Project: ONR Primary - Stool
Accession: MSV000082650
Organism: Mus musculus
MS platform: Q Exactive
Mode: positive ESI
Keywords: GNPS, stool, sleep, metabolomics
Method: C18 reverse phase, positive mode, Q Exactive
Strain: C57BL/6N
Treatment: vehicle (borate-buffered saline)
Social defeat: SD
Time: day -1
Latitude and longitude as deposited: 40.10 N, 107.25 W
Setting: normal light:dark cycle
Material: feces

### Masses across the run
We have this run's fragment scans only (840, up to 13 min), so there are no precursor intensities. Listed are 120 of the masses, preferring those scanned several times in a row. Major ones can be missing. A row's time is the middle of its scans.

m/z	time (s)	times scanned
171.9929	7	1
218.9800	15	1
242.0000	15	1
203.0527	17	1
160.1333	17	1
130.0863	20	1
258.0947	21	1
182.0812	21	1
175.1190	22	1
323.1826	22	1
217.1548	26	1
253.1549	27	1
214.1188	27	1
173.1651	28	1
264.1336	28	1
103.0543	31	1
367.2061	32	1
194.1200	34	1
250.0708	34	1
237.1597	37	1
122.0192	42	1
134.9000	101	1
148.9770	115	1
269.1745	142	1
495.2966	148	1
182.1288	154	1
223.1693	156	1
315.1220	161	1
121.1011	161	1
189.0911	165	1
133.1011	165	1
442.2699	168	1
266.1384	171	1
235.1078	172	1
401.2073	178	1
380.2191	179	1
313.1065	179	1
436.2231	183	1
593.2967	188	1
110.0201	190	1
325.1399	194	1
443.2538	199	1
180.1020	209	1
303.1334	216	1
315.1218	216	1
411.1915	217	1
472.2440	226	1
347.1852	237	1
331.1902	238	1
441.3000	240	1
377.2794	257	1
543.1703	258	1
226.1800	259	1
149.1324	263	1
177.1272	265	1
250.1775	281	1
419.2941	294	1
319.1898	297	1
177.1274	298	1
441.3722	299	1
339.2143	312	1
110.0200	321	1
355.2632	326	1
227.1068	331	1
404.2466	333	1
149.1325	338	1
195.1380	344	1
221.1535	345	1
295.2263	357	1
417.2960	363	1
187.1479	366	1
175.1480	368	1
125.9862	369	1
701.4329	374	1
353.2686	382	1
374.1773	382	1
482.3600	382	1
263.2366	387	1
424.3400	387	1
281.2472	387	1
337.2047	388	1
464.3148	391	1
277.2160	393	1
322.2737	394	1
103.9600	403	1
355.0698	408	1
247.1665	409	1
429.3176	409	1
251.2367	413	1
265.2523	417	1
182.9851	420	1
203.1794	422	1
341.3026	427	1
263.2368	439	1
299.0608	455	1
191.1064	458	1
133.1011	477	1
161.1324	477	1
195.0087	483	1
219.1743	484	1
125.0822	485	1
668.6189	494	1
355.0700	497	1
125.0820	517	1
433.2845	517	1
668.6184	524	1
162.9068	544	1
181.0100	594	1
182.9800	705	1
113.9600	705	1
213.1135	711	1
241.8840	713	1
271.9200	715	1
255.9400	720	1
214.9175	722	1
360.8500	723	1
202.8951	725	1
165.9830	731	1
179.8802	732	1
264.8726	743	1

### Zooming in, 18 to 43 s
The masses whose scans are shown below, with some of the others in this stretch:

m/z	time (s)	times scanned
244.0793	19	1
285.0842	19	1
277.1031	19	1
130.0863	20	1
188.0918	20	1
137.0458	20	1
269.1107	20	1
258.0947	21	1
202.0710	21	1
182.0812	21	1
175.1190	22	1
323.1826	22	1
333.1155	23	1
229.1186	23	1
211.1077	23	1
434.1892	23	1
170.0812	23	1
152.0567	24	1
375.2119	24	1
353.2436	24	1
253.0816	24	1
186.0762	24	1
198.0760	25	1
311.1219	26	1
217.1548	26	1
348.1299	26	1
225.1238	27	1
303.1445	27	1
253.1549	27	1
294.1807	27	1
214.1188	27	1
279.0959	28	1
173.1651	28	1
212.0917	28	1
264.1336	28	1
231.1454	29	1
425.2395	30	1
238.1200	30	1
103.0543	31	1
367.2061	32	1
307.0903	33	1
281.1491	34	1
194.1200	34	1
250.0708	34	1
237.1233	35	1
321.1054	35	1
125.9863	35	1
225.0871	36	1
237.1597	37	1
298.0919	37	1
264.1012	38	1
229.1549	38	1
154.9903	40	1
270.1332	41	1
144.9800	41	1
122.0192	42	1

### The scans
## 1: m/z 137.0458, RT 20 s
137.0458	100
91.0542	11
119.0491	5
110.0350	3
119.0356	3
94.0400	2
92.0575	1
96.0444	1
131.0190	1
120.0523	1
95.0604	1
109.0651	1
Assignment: Ion formula C5H5N4O+; adduct and structure open.

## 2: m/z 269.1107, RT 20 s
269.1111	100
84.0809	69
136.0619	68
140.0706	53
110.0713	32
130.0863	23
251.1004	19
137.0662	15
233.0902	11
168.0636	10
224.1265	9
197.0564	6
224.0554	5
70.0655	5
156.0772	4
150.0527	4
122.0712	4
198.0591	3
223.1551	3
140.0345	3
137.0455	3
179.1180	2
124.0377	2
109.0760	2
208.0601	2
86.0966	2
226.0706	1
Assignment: Tentatively aspartylleucine, CC(C)CC(NC(=O)C(N)CC(=O)O)C(=O)O or a related isomer (C10H18N2O5, [M+Na]+). Class: Carboxylic acids and derivatives. This ion alone may not settle the call.
Assigned peaks:
m/z 70.0655 C4H8N+
m/z 84.0809 C5H10N+
m/z 130.0863 C6H12NO2+
m/z 140.0345 C6H6NO3+
m/z 140.0706 C7H10NO2+
m/z 150.0527 C6H9NNaO2+
m/z 168.0636 C6H11NNaO3+
m/z 251.1004 C10H16N2NaO4+ (loss of H2O)
m/z 269.1111 precursor

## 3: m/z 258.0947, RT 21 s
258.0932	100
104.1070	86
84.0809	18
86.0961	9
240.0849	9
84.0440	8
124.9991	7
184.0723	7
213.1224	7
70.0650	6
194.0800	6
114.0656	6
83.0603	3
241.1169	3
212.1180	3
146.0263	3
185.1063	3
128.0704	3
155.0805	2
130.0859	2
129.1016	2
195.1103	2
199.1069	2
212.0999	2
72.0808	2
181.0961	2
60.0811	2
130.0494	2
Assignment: Tentative formulas, best first: C15H16NOS+, score 0.70; C9H17NNaO6+, score 0.19. If right, neutral C15H15NOS, [M+H]+. If C15H16NOS+: fragments: 240.0849 C15H14NS+, 84.0809 C5H10N+, 84.0440 C4H6NO+, 70.0650 C4H8N+. Precursor loses H2O to 240.0849.

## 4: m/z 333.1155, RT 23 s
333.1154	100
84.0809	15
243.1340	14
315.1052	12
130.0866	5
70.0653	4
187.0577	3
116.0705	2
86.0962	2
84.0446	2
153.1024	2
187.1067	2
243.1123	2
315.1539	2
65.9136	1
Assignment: Precursor loses H2O to 315.1052, C6H10O4 to 187.0577. Fragments with one fitting formula: 153.1024 C8H13N2O+, 130.0866 C6H12NO2+, 116.0705 C5H10NO2+, 86.0962 C5H12N+, 84.0809 C5H10N+, 84.0446 C4H6NO+, 70.0653 C4H8N+. Often a marker: 84.0809 (lysine or pipecolate immonium), 70.0653 (proline immonium); isomers are possible.

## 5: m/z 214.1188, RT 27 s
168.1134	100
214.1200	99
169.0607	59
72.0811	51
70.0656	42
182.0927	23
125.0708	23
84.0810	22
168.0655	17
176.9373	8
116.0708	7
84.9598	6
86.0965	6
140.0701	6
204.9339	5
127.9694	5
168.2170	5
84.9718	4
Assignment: Best ion formula, uncertain: C9H16N3O3+.
Assigned peaks:
m/z 70.0656 C4H8N+
m/z 72.0811 C4H10N+
m/z 84.0810 C5H10N+
m/z 86.0965 C5H12N+
m/z 116.0708 C5H10NO2+ (loss of C4H6N2O)
m/z 125.0708 C6H9N2O+ (loss of C3H7NO2)
m/z 140.0701 C7H10NO2+ (loss of C2H6N2O)
m/z 168.0655 C8H10NO3+ (loss of CH6N2)
m/z 168.1134 C8H14N3O+ (loss of CH2O2)
m/z 169.0607 C7H9N2O3+ (loss of C2H7N)
m/z 182.0927 C8H12N3O2+ (loss of CH4O)
m/z 214.1200 precursor

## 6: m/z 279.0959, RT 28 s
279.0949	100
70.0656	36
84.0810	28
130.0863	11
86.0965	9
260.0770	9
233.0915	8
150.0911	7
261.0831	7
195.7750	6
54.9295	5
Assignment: Precursor loses CH2O2 to 233.0915. Fragments with one fitting formula: 150.0911 C9H12NO+, 130.0863 C6H12NO2+, 86.0965 C5H12N+, 84.0810 C5H10N+, 70.0656 C4H8N+. Often a marker: 86.0965 (leucine or isoleucine immonium), 84.0810 (lysine or pipecolate immonium), 70.0656 (proline immonium); isomers are possible.

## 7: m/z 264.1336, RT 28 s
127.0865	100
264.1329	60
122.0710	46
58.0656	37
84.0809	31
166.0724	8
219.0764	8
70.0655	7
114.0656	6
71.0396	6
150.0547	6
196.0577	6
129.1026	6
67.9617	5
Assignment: Tentative formulas, best first: C13H18N3O3+, score 0.72. If right, neutral C13H17N3O3, [M+H]+. If C13H18N3O3+: fragments: 219.0764 C11H11N2O3+, 150.0547 C8H8NO2+, 129.1026 C6H13N2O+, 127.0865 C6H11N2O+, 122.0710 C6H8N3+, 114.0656 C4H8N3O+, 84.0809 C5H10N+, 70.0655 C4H8N+, 58.0656 C3H8N+.

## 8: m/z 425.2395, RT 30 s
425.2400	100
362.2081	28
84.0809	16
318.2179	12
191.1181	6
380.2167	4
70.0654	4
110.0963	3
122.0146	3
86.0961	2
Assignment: Likely formula C20H32N4O6 ([M+H]+, ion C20H33N4O6+). Class: Carboxylic acids and derivatives.
Assigned peaks:
m/z 70.0654 C4H8N+
m/z 84.0809 C5H10N+
m/z 86.0961 C5H12N+
m/z 110.0963 C7H12N+
m/z 191.1181 C11H15N2O+
m/z 318.2179 C18H28N3O2+
m/z 362.2081 C19H28N3O4+ (loss of CH5NO2)
m/z 380.2167 C19H30N3O5+ (loss of CH3NO)
m/z 425.2400 precursor

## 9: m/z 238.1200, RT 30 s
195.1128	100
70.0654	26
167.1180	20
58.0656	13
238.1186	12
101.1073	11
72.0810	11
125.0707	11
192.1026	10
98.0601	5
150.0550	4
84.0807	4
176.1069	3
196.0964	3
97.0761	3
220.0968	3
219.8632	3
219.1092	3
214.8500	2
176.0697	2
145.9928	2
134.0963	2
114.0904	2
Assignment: Fragments with one fitting formula: 167.1180 C9H15N2O+, 125.0707 C6H9N2O+, 101.1073 C5H13N2+, 98.0601 C5H8NO+, 72.0810 C4H10N+, 70.0654 C4H8N+, 58.0656 C3H8N+. Often a marker: 70.0654 (proline immonium); isomers are possible.

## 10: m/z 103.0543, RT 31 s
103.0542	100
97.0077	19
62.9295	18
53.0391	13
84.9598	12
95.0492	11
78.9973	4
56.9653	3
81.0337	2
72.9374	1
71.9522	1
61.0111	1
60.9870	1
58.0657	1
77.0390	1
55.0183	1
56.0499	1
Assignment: Ion formula C8H7+; adduct and structure open. This scan alone may not settle the call.

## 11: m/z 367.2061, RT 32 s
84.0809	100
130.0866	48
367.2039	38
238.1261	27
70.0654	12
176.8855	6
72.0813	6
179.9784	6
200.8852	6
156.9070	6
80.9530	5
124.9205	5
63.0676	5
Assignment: Best ion formula, uncertain: C19H31N2O3S+.
Assigned peaks:
m/z 70.0654 C4H8N+
m/z 72.0813 C4H10N+
m/z 84.0809 C5H10N+
m/z 130.0866 C6H12NO2+
m/z 238.1261 C13H20NOS+
m/z 367.2039 precursor

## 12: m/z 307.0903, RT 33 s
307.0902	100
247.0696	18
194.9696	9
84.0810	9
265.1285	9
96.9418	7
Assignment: Best ion formula, uncertain: C12H16N2NaO6+.
Assigned peaks:
m/z 84.0810 C5H10N+
m/z 247.0696 C10H12N2NaO4+ (loss of C2H4O2)
m/z 307.0902 precursor

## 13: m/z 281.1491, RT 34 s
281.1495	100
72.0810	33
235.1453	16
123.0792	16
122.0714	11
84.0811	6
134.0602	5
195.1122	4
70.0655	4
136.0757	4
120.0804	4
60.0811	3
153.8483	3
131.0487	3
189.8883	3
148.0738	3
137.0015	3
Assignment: Ion formula C14H21N2O4+; adduct and structure open. Class: Carboxylic acids and derivatives.
Assigned peaks:
m/z 60.0811 C3H10N+
m/z 70.0655 C4H8N+
m/z 72.0810 C4H10N+
m/z 84.0811 C5H10N+
m/z 120.0804 C8H10N+
m/z 131.0487 C9H7O+
m/z 134.0602 C8H8NO+
m/z 136.0757 C8H10NO+
m/z 195.1122 C10H15N2O2+ (loss of C4H6O2)
m/z 281.1495 precursor

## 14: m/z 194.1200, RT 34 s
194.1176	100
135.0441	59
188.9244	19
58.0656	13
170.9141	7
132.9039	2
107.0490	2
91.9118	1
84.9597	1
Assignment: Likely formula C11H15NO2 ([M+H]+, ion C11H16NO2+).
Assigned peaks:
m/z 58.0656 C3H8N+
m/z 135.0441 C8H7O2+ (loss of C3H9N)
m/z 194.1176 precursor
Chance of each structure for C11H15NO2 [M+H]+:
Butyl 4-aminobenzoate, CCCCOC(=O)c1ccc(N)cc1 (30%)
pentyl pyridine-4-carboxylate, CCCCCOC(=O)c1ccncc1 (7%)
other (63%)

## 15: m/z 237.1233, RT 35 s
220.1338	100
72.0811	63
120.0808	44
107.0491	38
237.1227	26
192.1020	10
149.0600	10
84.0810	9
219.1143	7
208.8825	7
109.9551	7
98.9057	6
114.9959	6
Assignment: Likely formula C12H16N2O3 ([M+H]+, ion C12H17N2O3+). This scan alone may not settle the call.
Assigned peaks:
m/z 72.0811 C4H10N+
m/z 84.0810 C5H10N+
m/z 107.0491 C7H7O+
m/z 120.0808 C8H10N+
m/z 149.0600 C9H9O2+ (loss of C3H8N2O)
m/z 192.1020 C11H14NO2+ (loss of CH3NO)
m/z 237.1227 precursor

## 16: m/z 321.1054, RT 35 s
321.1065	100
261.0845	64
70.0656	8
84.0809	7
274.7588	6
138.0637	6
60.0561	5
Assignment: Best ion formula, uncertain: C13H18N2NaO6+. This scan alone may not settle the call.
Assigned peaks:
m/z 70.0656 C4H8N+
m/z 84.0809 C5H10N+
m/z 261.0845 C11H14N2NaO4+ (loss of C2H4O2)
m/z 321.1065 precursor

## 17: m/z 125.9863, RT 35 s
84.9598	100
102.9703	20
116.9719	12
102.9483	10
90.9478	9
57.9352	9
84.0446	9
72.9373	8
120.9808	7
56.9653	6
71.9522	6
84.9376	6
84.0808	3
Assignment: Likely inorganic or metal-containing ion.

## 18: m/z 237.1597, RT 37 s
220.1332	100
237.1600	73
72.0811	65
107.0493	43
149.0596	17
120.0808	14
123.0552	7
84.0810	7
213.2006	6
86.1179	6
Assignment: [M+H]+ of C13H20N2O2; best candidate, uncertain: N-(4-aminobutyl)-3-(4-hydroxyphenyl)propanimidic acid, NCCCCNC(=O)CCc1ccc(O)cc1.
Assigned peaks:
m/z 72.0811 C4H10N+
m/z 84.0810 C5H10N+
m/z 107.0493 C7H7O+
m/z 120.0808 C8H10N+
m/z 123.0552 C6H7N2O+
m/z 149.0596 C9H9O2+ (loss of C4H12N2)
m/z 220.1332 C13H18NO2+ (loss of NH3)
m/z 237.1600 precursor
Chance of each structure for C13H20N2O2 [M+H]+:
N-(4-aminobutyl)-3-(4-hydroxyphenyl)propanimidic acid, NCCCCNC(=O)CCc1ccc(O)cc1 (63%)
N-(4-aminobutyl)-3-(2-hydroxyphenyl)propanamide, NCCCCNC(=O)CCc1ccccc1O (4%)
other (33%)

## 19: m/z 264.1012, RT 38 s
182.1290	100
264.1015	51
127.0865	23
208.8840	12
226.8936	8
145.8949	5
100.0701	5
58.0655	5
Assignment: Tentative formulas, best first: C9H18N3O4S+, score 0.46. Fragments with one fitting formula: 127.0865 C6H11N2O+.

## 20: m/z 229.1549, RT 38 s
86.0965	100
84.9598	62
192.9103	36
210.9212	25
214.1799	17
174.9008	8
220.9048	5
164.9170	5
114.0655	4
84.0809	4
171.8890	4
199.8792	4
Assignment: Best ion formula, uncertain: C11H21N2O3+. Much of the strong signal is not assigned to this ion.

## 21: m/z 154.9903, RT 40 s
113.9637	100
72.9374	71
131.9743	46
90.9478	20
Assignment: Likely inorganic or metal-containing ion.

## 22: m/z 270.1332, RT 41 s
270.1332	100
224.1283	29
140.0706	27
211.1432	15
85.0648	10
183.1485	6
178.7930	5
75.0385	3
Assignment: Likely formula C13H19NO5 ([M+H]+, ion C13H20NO5+). This scan alone may not settle the call.
Assigned peaks:
m/z 85.0648 C5H9O+
m/z 140.0706 C7H10NO2+
m/z 224.1283 C12H18NO3+ (loss of CH2O2)
m/z 270.1332 precursor

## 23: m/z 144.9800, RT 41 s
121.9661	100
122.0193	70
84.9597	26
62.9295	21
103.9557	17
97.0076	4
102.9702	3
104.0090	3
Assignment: Likely inorganic or metal-containing ion.

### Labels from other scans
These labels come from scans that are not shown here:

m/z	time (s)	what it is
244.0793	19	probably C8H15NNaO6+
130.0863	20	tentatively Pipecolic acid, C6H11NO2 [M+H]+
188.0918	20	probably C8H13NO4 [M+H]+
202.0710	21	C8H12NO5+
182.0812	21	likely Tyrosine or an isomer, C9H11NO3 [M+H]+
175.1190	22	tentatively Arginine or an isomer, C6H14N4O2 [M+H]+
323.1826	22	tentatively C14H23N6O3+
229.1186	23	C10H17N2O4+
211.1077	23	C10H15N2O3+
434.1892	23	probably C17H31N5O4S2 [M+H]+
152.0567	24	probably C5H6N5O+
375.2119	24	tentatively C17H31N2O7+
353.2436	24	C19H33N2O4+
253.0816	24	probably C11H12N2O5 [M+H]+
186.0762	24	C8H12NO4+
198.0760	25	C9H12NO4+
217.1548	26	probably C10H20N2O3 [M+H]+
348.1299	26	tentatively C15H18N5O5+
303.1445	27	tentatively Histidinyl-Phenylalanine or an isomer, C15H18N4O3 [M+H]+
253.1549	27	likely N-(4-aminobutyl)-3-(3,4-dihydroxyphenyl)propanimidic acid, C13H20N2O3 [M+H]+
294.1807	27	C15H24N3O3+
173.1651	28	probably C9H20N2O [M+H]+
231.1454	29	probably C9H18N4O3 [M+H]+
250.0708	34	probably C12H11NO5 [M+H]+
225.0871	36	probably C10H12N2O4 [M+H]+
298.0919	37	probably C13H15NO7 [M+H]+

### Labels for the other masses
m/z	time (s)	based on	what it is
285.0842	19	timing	probably [M+K]+ of the molecule that gives 269.1107 (tentatively aspartylleucine or an isomer)
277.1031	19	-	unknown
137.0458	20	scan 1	probably C5H5N4O+
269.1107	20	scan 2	tentatively aspartylleucine or an isomer, C10H18N2O5 [M+Na]+
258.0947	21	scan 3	unknown
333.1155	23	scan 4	unknown
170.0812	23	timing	probably [M+H-H2O]+ of the molecule that gives 188.0918 (C8H13NO4)
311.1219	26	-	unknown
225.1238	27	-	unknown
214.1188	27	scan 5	tentatively C9H16N3O3+
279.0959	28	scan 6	unknown
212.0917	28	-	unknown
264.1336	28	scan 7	unknown
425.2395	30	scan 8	probably C20H32N4O6 [M+H]+
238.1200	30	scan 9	unknown
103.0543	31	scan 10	probably C8H7+
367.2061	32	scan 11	tentatively C19H31N2O3S+
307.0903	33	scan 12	tentatively C12H16N2NaO6+
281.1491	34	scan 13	C14H21N2O4+
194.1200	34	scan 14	probably C11H15NO2 [M+H]+
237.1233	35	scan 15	probably C12H16N2O3 [M+H]+
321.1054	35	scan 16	tentatively C13H18N2NaO6+
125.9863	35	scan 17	probably an inorganic or metal-containing ion
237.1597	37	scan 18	tentatively N-(4-aminobutyl)-3-(4-hydroxyphenyl)propanimidic acid, C13H20N2O2 [M+H]+
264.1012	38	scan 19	unknown
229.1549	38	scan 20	tentatively C11H21N2O3+ (the spectrum may be mixed)
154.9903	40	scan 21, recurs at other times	probably an inorganic or metal-containing ion (perhaps background, or a peak's tail)
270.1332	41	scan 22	probably C13H19NO5 [M+H]+
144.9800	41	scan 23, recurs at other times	probably an inorganic or metal-containing ion (perhaps background, or a peak's tail)
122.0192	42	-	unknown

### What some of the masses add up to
- At 20 s, 2 masses probably come from one molecule, C8H13NO4: 188.0918 [M+H]+ and 170.0812 [M+H-H2O]+.
- At 20 s, 2 masses probably come from one molecule, tentatively aspartylleucine or an isomer (C10H18N2O5): 269.1107 [M+Na]+ and 285.0842 [M+K]+.